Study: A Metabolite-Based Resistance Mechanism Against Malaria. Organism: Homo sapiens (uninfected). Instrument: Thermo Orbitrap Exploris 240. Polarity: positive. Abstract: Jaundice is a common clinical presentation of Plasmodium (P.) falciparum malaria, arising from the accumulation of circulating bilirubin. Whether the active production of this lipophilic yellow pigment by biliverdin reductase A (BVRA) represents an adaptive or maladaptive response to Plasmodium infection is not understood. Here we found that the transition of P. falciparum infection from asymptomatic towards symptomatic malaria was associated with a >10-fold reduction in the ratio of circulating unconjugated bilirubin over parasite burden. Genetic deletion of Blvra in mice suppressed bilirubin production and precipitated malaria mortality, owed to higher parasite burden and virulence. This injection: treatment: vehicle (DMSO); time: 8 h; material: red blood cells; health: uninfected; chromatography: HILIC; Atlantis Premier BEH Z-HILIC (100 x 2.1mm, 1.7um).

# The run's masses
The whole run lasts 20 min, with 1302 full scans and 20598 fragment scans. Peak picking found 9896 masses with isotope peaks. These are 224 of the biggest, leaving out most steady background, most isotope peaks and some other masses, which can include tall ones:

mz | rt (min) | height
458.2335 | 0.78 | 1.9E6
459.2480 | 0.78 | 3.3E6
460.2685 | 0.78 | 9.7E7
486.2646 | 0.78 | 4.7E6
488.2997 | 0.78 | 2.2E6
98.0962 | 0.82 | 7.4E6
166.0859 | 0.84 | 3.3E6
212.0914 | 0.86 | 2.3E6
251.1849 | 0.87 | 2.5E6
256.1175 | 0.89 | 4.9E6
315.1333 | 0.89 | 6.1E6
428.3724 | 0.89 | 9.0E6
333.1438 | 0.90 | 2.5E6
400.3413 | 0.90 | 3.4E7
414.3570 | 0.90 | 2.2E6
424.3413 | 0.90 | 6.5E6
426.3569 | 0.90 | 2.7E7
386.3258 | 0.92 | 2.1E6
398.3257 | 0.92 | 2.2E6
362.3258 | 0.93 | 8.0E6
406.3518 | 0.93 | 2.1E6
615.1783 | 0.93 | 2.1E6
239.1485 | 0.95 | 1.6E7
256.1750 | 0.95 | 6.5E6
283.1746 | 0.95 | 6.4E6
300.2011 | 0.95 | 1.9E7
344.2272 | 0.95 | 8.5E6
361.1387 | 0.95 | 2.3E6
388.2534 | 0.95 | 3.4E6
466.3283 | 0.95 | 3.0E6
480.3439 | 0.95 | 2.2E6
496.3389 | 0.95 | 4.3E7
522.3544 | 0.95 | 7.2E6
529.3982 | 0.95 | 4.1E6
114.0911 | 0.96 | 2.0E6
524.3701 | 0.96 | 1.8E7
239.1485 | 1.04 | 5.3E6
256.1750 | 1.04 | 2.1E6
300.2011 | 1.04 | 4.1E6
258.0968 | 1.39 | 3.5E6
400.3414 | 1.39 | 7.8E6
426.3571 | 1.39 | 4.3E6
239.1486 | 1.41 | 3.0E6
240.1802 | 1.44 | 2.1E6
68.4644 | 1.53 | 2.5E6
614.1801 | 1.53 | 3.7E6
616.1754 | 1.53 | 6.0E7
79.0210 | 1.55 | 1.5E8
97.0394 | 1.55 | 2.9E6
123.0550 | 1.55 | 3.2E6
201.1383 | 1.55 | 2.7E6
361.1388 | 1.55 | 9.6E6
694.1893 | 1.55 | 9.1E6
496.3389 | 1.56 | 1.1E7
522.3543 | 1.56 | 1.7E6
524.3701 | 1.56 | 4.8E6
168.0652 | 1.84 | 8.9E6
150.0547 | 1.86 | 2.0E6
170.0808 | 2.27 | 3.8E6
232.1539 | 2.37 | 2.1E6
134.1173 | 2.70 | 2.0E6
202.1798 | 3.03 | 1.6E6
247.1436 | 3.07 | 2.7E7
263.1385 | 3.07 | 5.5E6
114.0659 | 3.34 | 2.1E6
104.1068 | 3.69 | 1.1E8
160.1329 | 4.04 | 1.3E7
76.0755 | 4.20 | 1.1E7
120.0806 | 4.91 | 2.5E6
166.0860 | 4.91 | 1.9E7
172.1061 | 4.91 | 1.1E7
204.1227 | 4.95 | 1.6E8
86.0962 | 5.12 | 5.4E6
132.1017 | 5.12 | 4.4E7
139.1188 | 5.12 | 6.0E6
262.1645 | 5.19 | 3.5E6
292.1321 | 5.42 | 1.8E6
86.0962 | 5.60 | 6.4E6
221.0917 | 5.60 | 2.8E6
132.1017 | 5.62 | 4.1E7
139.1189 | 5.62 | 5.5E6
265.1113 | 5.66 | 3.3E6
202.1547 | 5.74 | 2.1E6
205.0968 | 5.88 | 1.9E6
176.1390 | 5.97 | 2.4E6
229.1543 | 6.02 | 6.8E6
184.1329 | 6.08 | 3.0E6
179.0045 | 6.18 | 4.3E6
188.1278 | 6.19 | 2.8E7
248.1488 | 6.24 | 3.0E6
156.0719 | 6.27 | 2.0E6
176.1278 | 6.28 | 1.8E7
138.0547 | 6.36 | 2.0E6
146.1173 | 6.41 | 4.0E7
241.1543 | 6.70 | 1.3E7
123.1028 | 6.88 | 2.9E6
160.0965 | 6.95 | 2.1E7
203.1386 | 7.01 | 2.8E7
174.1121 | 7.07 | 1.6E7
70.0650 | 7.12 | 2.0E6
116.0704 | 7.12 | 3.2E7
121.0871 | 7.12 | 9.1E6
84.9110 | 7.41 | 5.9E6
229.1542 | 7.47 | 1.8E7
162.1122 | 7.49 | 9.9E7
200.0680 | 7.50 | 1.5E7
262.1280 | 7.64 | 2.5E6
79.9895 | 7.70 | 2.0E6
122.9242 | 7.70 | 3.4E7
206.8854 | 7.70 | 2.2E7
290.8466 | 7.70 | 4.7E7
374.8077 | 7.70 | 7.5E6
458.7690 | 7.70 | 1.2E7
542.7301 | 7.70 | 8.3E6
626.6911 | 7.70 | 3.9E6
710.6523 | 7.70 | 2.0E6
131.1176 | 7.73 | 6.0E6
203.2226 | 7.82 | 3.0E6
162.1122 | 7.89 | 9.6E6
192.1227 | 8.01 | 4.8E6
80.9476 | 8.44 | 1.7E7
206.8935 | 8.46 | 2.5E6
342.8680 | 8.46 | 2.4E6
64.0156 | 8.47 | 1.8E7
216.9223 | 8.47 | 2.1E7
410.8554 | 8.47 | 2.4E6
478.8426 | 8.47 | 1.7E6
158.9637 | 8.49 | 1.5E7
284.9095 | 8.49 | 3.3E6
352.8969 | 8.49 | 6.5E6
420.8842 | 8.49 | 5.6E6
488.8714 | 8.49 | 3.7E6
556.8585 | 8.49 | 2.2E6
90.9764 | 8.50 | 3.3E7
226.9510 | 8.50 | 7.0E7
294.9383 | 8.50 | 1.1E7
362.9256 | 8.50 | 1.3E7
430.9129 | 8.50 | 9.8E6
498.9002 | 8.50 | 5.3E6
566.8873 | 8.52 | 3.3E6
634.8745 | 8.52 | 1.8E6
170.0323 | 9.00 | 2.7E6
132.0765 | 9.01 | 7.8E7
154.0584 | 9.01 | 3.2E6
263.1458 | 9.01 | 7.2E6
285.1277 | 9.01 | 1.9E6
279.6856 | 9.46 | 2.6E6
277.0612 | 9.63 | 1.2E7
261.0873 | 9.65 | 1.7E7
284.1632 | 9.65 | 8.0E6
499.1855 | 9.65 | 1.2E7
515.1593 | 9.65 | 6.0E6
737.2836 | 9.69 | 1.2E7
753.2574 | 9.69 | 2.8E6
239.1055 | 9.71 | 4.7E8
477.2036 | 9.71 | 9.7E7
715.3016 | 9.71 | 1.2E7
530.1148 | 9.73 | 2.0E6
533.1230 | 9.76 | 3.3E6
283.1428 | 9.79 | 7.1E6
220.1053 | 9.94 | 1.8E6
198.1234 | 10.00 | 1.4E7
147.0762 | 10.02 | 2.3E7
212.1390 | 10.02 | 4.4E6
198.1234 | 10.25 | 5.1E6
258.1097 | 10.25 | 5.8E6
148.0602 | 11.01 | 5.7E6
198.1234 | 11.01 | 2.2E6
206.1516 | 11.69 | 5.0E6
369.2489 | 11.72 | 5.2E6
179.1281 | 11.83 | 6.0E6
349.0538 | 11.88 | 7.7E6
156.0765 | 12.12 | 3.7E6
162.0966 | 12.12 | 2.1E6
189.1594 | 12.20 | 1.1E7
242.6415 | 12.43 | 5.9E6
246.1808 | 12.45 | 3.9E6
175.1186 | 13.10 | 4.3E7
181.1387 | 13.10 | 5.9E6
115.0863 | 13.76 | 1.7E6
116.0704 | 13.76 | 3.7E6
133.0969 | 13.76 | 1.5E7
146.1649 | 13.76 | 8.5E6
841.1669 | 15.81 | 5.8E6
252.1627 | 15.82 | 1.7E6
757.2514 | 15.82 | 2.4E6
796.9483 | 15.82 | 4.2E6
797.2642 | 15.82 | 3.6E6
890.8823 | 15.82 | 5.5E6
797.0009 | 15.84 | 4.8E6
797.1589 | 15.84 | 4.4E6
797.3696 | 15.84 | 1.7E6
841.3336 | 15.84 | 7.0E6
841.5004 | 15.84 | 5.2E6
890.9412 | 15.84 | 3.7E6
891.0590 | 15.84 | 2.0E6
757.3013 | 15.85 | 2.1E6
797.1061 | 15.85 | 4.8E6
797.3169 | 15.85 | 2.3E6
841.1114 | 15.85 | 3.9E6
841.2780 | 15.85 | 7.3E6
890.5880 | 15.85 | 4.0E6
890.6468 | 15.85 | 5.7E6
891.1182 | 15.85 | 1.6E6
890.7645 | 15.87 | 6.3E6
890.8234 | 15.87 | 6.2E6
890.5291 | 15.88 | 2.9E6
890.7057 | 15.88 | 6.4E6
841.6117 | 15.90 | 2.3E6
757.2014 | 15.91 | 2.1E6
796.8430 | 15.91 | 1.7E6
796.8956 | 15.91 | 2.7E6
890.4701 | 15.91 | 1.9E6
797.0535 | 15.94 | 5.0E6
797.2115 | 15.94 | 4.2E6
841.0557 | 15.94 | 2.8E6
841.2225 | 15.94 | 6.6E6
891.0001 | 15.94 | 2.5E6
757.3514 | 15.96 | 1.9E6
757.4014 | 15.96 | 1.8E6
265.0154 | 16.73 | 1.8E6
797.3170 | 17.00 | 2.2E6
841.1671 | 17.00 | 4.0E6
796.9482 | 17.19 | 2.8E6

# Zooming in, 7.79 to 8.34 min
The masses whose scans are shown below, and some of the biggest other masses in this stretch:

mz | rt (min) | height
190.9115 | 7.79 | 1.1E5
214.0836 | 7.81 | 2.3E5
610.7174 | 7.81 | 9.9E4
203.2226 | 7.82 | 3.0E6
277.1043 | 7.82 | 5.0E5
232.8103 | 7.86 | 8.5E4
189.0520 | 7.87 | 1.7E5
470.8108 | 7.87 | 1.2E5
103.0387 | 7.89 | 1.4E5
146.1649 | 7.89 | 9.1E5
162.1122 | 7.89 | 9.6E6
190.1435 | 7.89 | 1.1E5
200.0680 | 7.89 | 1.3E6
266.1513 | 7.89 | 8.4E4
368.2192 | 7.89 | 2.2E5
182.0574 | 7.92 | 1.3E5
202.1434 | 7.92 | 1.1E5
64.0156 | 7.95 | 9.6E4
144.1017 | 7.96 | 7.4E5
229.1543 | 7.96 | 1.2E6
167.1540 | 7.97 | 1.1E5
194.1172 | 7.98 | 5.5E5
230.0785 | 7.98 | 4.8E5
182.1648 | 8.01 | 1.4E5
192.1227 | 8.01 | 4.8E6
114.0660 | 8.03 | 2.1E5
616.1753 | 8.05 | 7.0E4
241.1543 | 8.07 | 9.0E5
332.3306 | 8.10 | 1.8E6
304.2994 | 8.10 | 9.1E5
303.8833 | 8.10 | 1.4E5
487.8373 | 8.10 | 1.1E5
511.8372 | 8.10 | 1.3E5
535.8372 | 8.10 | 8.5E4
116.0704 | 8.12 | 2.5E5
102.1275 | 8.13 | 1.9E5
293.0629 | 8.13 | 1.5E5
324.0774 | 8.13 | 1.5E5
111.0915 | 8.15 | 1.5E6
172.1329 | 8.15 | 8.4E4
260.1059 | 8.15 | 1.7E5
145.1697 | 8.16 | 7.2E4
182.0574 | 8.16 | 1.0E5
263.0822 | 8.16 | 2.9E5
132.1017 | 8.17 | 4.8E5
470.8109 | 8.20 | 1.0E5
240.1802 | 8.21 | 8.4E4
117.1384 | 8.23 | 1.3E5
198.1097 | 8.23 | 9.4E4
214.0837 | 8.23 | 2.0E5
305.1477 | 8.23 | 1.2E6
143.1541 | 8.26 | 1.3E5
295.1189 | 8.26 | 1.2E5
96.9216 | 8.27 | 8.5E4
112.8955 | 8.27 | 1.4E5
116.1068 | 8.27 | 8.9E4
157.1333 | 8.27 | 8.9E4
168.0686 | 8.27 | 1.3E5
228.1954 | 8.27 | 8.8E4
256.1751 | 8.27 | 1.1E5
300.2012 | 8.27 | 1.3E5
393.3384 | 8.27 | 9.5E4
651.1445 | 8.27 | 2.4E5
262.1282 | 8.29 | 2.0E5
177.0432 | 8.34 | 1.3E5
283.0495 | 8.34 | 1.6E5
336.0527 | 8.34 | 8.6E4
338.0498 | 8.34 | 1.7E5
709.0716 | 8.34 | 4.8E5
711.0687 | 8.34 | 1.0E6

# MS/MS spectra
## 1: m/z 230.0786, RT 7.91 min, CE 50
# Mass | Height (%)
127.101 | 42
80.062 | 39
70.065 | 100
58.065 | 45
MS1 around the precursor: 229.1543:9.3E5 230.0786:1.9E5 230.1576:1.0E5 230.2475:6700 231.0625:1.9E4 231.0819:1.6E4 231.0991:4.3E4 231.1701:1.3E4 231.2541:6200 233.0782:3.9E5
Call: Composition C8H17KNO4+; not identified further. This ion alone may not settle the call.
Fragment ions:
- 58.065: C3H8N+
- 70.065: C4H8N+

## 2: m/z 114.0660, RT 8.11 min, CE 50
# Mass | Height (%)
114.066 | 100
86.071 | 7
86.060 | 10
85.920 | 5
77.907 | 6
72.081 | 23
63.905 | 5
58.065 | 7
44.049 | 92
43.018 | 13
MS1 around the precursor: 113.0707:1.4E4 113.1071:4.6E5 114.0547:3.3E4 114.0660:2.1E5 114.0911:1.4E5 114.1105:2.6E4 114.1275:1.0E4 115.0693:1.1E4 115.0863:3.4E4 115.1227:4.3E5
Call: Likely Creatinine, CN1CC(=O)NC1=N (C4H7N3O, [M+H]+). Class: Carboxylic acids and derivatives. The spectrum may be mixed.
Fragment ions:
- 43.018: C2H3O+ (C2H5N3 lost)
- 44.049: C2H6N+ (C2H2N2O lost)
- 58.065: C3H8N+ (CN2O lost)
- 86.071: C3H8N3+ (CO lost)
- 114.066: precursor
Chance of each structure for C4H7N3O [M+H]+:
- Creatinine, CN1CC(=O)NC1=N, p=87%
- something else, p=13%

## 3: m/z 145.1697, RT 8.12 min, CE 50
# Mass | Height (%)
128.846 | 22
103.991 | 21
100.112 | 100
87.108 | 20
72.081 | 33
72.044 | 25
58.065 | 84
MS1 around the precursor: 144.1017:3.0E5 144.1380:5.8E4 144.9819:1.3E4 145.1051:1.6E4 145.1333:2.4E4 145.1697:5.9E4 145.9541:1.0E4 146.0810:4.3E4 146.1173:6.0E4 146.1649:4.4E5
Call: Likely formula C8H20N2 ([M+H]+, ion C8H21N2+). Class: Organonitrogen compounds. The spectrum may be mixed.
Fragment ions:
- 58.065: C3H8N+ (C5H13N lost)
- 72.081: C4H10N+ (C4H11N lost)
- 100.112: C6H14N+ (C2H7N lost)

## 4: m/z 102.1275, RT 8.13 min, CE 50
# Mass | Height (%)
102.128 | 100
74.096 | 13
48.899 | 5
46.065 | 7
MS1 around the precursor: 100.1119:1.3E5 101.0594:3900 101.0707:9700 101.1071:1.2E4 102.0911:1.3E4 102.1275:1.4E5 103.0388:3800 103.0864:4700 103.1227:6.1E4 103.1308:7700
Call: Likely formula C6H15N ([M+H]+, ion C6H16N+).
Fragment ions:
- 46.065: C2H8N+ (C4H8 lost)
- 74.096: C4H12N+ (C2H4 lost)
- 102.128: precursor
Chance of each structure for C6H15N [M+H]+:
- Triethylamine, CCN(CC)CC, p=48%
- hexylamine, CCCCCCN, p=5%
- something else, p=47%

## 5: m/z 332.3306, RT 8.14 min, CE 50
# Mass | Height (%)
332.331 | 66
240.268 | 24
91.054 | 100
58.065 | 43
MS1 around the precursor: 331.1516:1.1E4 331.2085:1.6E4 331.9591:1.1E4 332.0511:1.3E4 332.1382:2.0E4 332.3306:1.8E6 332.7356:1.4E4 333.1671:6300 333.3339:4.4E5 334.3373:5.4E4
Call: [M]+ of C23H42N: Benzyl-dimethyl-tetradecylammonium, CCCCCCCCCCCCCC[N+](C)(C)Cc1ccccc1, or an isomer much like it. Class: Benzene and substituted derivatives.
Fragment ions:
- 58.065: C3H8N+
- 91.054: C7H7+
- 240.268: C16H34N+ (C7H8 lost)
- 332.331: precursor

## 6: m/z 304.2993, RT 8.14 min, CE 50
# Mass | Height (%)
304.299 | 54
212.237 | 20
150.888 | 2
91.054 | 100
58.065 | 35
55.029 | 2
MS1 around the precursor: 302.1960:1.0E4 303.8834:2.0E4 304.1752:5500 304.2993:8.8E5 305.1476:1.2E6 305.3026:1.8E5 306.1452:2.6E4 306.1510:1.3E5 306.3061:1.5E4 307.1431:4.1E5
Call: Composition C21H38N+; not identified further. Class: Benzene and substituted derivatives.
Fragment ions:
- 58.065: C3H8N+
- 91.054: C7H7+
- 212.237: C14H30N+ (C7H8 lost)
- 304.299: precursor

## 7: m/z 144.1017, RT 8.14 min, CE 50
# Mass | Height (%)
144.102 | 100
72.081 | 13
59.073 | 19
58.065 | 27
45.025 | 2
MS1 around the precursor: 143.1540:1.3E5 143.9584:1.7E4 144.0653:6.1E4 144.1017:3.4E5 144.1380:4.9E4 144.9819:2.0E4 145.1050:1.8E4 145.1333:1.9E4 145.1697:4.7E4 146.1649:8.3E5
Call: Composition C7H14NO2+; not identified further.
Fragment ions:
- 58.065: C3H8N+ (C4H6O2 lost)
- 72.081: C4H10N+ (C3H4O2 lost)
- 144.102: precursor
Chance of each structure:
- trimethyl-(2-oxooxolan-3-yl)azanium, C[N+](C)(C)C1CCOC1=O as [M]+, p=10%
- homoserine betaine, C[N+](C)(C)C(CCO)C(=O)[O-] as [M+H-H2O]+, p=10%
- (2-ethenoxy-2-oxoethyl)-trimethylazanium, C=COC(=O)C[N+](C)(C)C as [M]+, p=6%
- something else, p=74%

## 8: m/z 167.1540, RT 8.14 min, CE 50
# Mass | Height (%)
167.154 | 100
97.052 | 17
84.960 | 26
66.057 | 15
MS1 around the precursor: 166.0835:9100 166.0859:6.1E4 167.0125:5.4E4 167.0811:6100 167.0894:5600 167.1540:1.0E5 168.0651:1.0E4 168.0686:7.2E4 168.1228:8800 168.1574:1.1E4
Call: Tentative composition C10H19N2+.

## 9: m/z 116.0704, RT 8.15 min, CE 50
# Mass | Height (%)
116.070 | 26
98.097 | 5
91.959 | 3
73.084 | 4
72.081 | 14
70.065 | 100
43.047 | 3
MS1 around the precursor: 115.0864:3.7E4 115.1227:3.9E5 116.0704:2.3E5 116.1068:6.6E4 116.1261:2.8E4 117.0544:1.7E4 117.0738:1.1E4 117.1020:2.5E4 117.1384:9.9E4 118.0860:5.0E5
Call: [M+H]+ of C5H9NO2: Proline, O=C(O)C1CCCN1.
Fragment ions:
- 70.065: C4H8N+ pyrrolinium (proline/pyrrolidine immonium)
- 72.081: C4H10N+ (CO2 lost)
- 116.070: precursor
Chance of each structure for C5H9NO2 [M+H]+:
- Proline, O=C(O)C1CCCN1, p=96%
- something else, p=4%

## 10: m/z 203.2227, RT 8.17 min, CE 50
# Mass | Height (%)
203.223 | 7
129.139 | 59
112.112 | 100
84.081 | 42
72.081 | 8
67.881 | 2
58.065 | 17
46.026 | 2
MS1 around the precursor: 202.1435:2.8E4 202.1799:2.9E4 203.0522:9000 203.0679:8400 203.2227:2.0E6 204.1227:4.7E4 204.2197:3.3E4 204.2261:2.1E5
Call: [M+H]+, C10H26N4, NCCCNCCCCNCCCN, Spermine [level 2].
Fragment ions:
- 58.065: C3H8N+
- 72.081: C4H10N+
- 84.081: C5H10N+
- 129.139: C7H17N2+ (C3H10N2 lost)
- 203.223: precursor

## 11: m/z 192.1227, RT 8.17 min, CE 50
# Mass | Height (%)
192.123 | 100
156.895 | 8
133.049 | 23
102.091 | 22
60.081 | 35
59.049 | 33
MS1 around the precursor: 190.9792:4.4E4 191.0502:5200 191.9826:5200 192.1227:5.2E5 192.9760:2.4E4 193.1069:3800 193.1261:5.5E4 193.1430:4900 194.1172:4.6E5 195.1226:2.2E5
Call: Composition C8H18NO4+; not identified further.
Fragment ions:
- 59.049: C3H7O+
- 60.081: C3H10N+
- 102.091: C5H12NO+ (C3H6O3 lost)
- 133.049: C5H9O4+ (C3H9N lost)
- 192.123: precursor

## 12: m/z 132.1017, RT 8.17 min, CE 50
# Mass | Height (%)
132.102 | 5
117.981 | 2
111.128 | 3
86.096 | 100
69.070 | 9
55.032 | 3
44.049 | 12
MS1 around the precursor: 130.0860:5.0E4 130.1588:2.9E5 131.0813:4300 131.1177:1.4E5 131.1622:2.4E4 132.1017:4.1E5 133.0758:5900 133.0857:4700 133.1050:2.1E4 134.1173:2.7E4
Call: [M+H]+ of C6H13NO2; probably Leucine, CC(C)CC(N)C(=O)O or a near isomer. Class: Carboxylic acids and derivatives.
Fragment ions:
- 44.049: C2H6N+ (C4H8O2 lost)
- 69.070: C5H9+ (CH5NO2 lost)
- 86.096: C5H12N+ (CH2O2 lost)
- 132.102: precursor

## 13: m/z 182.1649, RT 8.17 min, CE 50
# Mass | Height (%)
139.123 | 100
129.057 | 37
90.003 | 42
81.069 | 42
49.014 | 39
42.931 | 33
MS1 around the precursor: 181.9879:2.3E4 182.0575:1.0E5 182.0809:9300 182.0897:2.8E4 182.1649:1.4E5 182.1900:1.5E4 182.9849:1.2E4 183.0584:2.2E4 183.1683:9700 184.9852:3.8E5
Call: Composition C10H20N3+; not identified further. A better scan would help confirm this. Some main peaks are unassigned, so the spectrum may be mixed. The spectrum may be mixed.

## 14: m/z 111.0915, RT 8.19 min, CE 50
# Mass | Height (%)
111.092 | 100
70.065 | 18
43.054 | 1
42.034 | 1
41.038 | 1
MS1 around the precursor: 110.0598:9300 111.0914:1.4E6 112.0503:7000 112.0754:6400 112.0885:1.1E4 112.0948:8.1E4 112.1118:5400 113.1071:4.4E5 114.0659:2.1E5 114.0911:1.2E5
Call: Composition C6H11N2+; not identified further.
Fragment ions:
- 42.034: C2H4N+ (C4H7N lost)
- 70.065: C4H8N+ (C2H3N lost)
- 111.092: precursor

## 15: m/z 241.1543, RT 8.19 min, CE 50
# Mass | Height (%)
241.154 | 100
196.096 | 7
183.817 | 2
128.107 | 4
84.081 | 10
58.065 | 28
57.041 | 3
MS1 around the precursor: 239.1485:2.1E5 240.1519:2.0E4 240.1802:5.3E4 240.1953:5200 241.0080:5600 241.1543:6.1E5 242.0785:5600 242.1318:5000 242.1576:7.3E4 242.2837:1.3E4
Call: Composition C12H21N2O3+; not identified further. Class: Carboxylic acids and derivatives.
Fragment ions:
- 58.065: C3H8N+
- 84.081: C5H10N+
- 128.107: C7H14NO+
- 196.096: C10H14NO3+ (C2H7N lost)
- 241.154: precursor

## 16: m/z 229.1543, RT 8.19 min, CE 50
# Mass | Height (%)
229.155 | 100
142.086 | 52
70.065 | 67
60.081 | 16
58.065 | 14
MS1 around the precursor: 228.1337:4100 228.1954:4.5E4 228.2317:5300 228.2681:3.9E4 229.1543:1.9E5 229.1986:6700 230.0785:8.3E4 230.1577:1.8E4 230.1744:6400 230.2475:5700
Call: Likely formula C11H20N2O3 ([M+H]+, ion C11H21N2O3+).
Fragment ions:
- 58.065: C3H8N+
- 60.081: C3H10N+
- 70.065: C4H8N+
- 142.086: C7H12NO2+ (C4H9NO lost)
- 229.155: precursor

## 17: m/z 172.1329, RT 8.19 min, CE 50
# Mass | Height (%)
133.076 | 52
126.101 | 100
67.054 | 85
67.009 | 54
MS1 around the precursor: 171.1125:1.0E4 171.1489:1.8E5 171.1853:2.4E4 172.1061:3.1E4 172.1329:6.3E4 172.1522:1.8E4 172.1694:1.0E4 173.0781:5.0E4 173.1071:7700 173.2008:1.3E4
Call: Composition C9H18NO2+; not identified further. Some main peaks are unassigned, so the spectrum may be mixed. The spectrum may be mixed.

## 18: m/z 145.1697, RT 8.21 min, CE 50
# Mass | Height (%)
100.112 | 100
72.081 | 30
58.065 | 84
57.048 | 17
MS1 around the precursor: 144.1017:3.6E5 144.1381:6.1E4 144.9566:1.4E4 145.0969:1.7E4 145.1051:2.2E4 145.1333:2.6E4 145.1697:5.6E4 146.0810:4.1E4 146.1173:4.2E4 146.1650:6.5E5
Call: Likely formula C8H20N2 ([M+H]+, ion C8H21N2+). Class: Organonitrogen compounds. The spectrum may be mixed.
Fragment ions:
- 58.065: C3H8N+ (C5H13N lost)
- 72.081: C4H10N+ (C4H11N lost)
- 100.112: C6H14N+ (C2H7N lost)
Chance of each structure for C8H20N2 [M+H]+:
- 1-N,1-N,3-N,3-N-tetramethylbutane-1,3-diamine, CC(CCN(C)C)N(C)C, p=28%
- N'-ethyl-N,N-dimethyl-N'-propylmethanediamine, CCCN(CC)CN(C)C, p=7%
- something else, p=65%

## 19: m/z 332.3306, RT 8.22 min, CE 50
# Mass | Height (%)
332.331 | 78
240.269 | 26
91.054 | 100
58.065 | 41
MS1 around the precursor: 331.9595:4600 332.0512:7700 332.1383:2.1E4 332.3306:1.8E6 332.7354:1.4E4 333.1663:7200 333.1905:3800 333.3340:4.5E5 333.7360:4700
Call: [M]+ of C23H42N: Benzyl-dimethyl-tetradecylammonium, CCCCCCCCCCCCCC[N+](C)(C)Cc1ccccc1, or an isomer much like it. Class: Benzene and substituted derivatives.
Fragment ions:
- 58.065: C3H8N+
- 91.054: C7H7+
- 240.269: C16H34N+ (C7H8 lost)
- 332.331: precursor

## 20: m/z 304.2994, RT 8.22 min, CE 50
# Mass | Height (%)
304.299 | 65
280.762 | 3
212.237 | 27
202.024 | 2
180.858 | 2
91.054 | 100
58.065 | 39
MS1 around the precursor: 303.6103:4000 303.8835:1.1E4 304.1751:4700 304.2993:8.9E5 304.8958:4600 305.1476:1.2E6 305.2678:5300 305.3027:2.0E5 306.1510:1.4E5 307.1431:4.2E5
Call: Composition C21H38N+; not identified further. Class: Benzene and substituted derivatives.
Fragment ions:
- 58.065: C3H8N+
- 91.054: C7H7+
- 212.237: C14H30N+ (C7H8 lost)
- 304.299: precursor

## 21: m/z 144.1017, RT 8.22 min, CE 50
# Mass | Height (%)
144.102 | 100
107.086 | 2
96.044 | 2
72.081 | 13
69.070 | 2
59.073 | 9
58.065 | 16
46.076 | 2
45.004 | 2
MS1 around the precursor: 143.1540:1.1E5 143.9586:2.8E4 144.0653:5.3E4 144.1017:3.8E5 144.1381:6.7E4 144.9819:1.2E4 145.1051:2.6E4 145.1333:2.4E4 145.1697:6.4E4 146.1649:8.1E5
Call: Composition C7H14NO2+; not identified further.
Fragment ions:
- 58.065: C3H8N+ (C4H6O2 lost)
- 69.070: C5H9+ (C2H5NO2 lost)
- 72.081: C4H10N+ (C3H4O2 lost)
- 96.044: C5H6NO+
- 144.102: precursor

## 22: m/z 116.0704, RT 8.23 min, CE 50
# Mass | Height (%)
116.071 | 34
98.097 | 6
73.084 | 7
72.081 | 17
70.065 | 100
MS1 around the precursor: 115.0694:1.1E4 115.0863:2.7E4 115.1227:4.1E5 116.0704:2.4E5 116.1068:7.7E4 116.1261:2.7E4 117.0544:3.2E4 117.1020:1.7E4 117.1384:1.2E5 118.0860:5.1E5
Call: [M+H]+ of C5H9NO2: Proline, O=C(O)C1CCCN1. Class: Carboxylic acids and derivatives.
Fragment ions:
- 70.065: C4H8N+ pyrrolinium (proline/pyrrolidine immonium)
- 72.081: C4H10N+ (CO2 lost)
- 116.071: precursor
Chance of each structure for C5H9NO2 [M+H]+:
- Proline, O=C(O)C1CCCN1, p=96%
- something else, p=4%

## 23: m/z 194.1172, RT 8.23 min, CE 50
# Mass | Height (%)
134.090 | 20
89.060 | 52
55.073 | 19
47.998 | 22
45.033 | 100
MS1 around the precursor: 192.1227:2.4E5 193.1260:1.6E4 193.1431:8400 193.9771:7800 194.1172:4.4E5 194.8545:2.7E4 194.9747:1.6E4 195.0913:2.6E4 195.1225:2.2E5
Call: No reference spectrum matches. No confident formula. Low-mass fragments fit 89.060 C4H9O2+, 45.033 C2H5O+. Commonly read as 89.060 (polyethylene glycol unit), though other structures fit.

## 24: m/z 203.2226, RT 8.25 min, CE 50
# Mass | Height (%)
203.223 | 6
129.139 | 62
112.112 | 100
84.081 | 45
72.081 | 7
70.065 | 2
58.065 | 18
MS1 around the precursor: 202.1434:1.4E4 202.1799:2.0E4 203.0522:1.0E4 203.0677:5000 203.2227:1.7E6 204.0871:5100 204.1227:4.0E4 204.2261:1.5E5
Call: [M+H]+, C10H26N4, NCCCNCCCCNCCCN, Spermine [level 2].
Fragment ions:
- 58.065: C3H8N+
- 70.065: C4H8N+
- 72.081: C4H10N+
- 84.081: C5H10N+
- 129.139: C7H17N2+ (C3H10N2 lost)
- 203.223: precursor

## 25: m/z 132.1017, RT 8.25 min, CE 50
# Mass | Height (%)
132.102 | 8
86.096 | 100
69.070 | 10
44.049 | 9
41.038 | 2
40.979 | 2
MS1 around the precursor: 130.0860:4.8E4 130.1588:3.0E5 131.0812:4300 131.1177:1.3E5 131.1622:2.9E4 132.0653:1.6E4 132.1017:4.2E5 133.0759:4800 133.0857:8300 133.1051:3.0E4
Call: [M+H]+ of C6H13NO2; probably Leucine, CC(C)CC(N)C(=O)O or a near isomer. Class: Carboxylic acids and derivatives.
Fragment ions:
- 44.049: C2H6N+ (C4H8O2 lost)
- 69.070: C5H9+ (CH5NO2 lost)
- 86.096: C5H12N+ (CH2O2 lost)
- 132.102: precursor

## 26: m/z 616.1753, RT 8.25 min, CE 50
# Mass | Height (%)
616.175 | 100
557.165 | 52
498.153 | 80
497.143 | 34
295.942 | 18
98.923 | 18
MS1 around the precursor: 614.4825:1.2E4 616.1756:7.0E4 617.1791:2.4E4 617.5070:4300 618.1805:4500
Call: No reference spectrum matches. Candidate ion formulas, none certain: C24H36NNaO14P+ 0.14.

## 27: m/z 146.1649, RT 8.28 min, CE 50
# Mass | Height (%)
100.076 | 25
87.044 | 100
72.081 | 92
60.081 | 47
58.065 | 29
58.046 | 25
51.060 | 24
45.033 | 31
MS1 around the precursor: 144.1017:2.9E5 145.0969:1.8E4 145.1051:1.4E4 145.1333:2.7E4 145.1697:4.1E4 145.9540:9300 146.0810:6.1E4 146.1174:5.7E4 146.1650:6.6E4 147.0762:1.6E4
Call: Likely formula C7H19N3 ([M+H]+, ion C7H20N3+). The spectrum may be mixed.

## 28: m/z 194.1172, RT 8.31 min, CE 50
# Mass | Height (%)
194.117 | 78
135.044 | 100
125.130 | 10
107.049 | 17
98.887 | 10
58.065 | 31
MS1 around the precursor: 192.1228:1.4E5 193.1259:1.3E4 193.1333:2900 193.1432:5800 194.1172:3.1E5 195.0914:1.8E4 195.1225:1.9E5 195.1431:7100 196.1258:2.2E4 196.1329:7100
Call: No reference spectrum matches. No confident formula. Losses from the precursor: C3H9N to 135.044. Low-mass fragments fit 107.049 C7H7O+, 58.065 C3H8N+.

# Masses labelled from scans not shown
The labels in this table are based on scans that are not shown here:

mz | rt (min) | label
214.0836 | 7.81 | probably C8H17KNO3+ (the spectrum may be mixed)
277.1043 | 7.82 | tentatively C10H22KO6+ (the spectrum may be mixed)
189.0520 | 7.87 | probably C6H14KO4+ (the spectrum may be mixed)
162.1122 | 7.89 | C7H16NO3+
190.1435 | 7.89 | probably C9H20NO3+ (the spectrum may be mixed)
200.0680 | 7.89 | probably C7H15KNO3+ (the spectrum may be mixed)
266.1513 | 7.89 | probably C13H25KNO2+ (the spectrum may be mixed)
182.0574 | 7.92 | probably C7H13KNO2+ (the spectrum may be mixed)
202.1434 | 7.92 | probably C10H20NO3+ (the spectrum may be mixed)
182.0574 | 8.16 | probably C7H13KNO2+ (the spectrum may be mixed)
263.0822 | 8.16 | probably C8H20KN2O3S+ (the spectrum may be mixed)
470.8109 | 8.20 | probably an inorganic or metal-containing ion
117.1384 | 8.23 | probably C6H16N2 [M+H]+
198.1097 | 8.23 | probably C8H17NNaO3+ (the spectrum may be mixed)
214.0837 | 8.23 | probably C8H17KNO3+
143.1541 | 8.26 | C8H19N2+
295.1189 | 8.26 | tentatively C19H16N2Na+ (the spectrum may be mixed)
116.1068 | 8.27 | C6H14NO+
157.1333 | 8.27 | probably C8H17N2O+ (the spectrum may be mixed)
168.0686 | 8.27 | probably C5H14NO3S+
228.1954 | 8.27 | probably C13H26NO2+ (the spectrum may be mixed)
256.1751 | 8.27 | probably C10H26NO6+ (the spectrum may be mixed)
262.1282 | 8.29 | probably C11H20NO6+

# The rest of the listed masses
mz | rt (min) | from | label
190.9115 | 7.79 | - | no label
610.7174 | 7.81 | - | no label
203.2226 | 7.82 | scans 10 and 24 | putatively Spermine, C10H26N4 [M+H]+
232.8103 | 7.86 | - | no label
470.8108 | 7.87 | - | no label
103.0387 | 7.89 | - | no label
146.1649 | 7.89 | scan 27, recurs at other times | probably C7H19N3 [M+H]+ (the spectrum may be mixed) (perhaps background, or a peak's tail)
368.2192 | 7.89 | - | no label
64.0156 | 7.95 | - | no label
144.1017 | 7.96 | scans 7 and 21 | C7H14NO2+
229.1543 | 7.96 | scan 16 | probably C11H20N2O3 [M+H]+
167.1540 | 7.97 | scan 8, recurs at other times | tentatively C10H19N2+ (perhaps background, or a peak's tail)
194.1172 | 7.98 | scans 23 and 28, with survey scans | probably an isotope peak of 192.1227
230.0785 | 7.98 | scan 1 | probably C8H17KNO4+
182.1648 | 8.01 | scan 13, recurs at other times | probably C10H20N3+ (the spectrum may be mixed) (perhaps background, or a peak's tail)
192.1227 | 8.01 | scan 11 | C8H18NO4+
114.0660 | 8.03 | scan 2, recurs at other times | likely Creatinine, C4H7N3O [M+H]+ (the spectrum may be mixed) (perhaps background, or a peak's tail)
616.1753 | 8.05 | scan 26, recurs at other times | no label (perhaps background, or a peak's tail)
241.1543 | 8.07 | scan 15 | C12H21N2O3+
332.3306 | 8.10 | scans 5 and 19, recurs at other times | Benzyl-dimethyl-tetradecylammonium or an isomer, C23H42N [M]+, usually a lab contaminant (perhaps background, or a peak's tail)
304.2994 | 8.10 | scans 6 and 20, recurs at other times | C21H38N+ (perhaps background, or a peak's tail)
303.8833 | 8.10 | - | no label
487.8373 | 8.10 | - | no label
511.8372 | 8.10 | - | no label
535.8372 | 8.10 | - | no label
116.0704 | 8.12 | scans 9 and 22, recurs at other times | Proline, C5H9NO2 [M+H]+ (perhaps background, or a peak's tail)
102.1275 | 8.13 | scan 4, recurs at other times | probably C6H15N [M+H]+ (perhaps background, or a peak's tail)
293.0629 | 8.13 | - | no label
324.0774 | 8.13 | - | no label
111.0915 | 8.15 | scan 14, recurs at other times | C6H11N2+ (perhaps background, or a peak's tail)
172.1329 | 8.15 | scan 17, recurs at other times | probably C9H18NO2+ (the spectrum may be mixed) (perhaps background, or a peak's tail)
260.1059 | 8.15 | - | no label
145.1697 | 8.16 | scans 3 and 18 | probably C8H20N2 [M+H]+ (the spectrum may be mixed)
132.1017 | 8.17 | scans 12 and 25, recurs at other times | likely Leucine or an isomer, C6H13NO2 [M+H]+ (perhaps background, or a peak's tail)
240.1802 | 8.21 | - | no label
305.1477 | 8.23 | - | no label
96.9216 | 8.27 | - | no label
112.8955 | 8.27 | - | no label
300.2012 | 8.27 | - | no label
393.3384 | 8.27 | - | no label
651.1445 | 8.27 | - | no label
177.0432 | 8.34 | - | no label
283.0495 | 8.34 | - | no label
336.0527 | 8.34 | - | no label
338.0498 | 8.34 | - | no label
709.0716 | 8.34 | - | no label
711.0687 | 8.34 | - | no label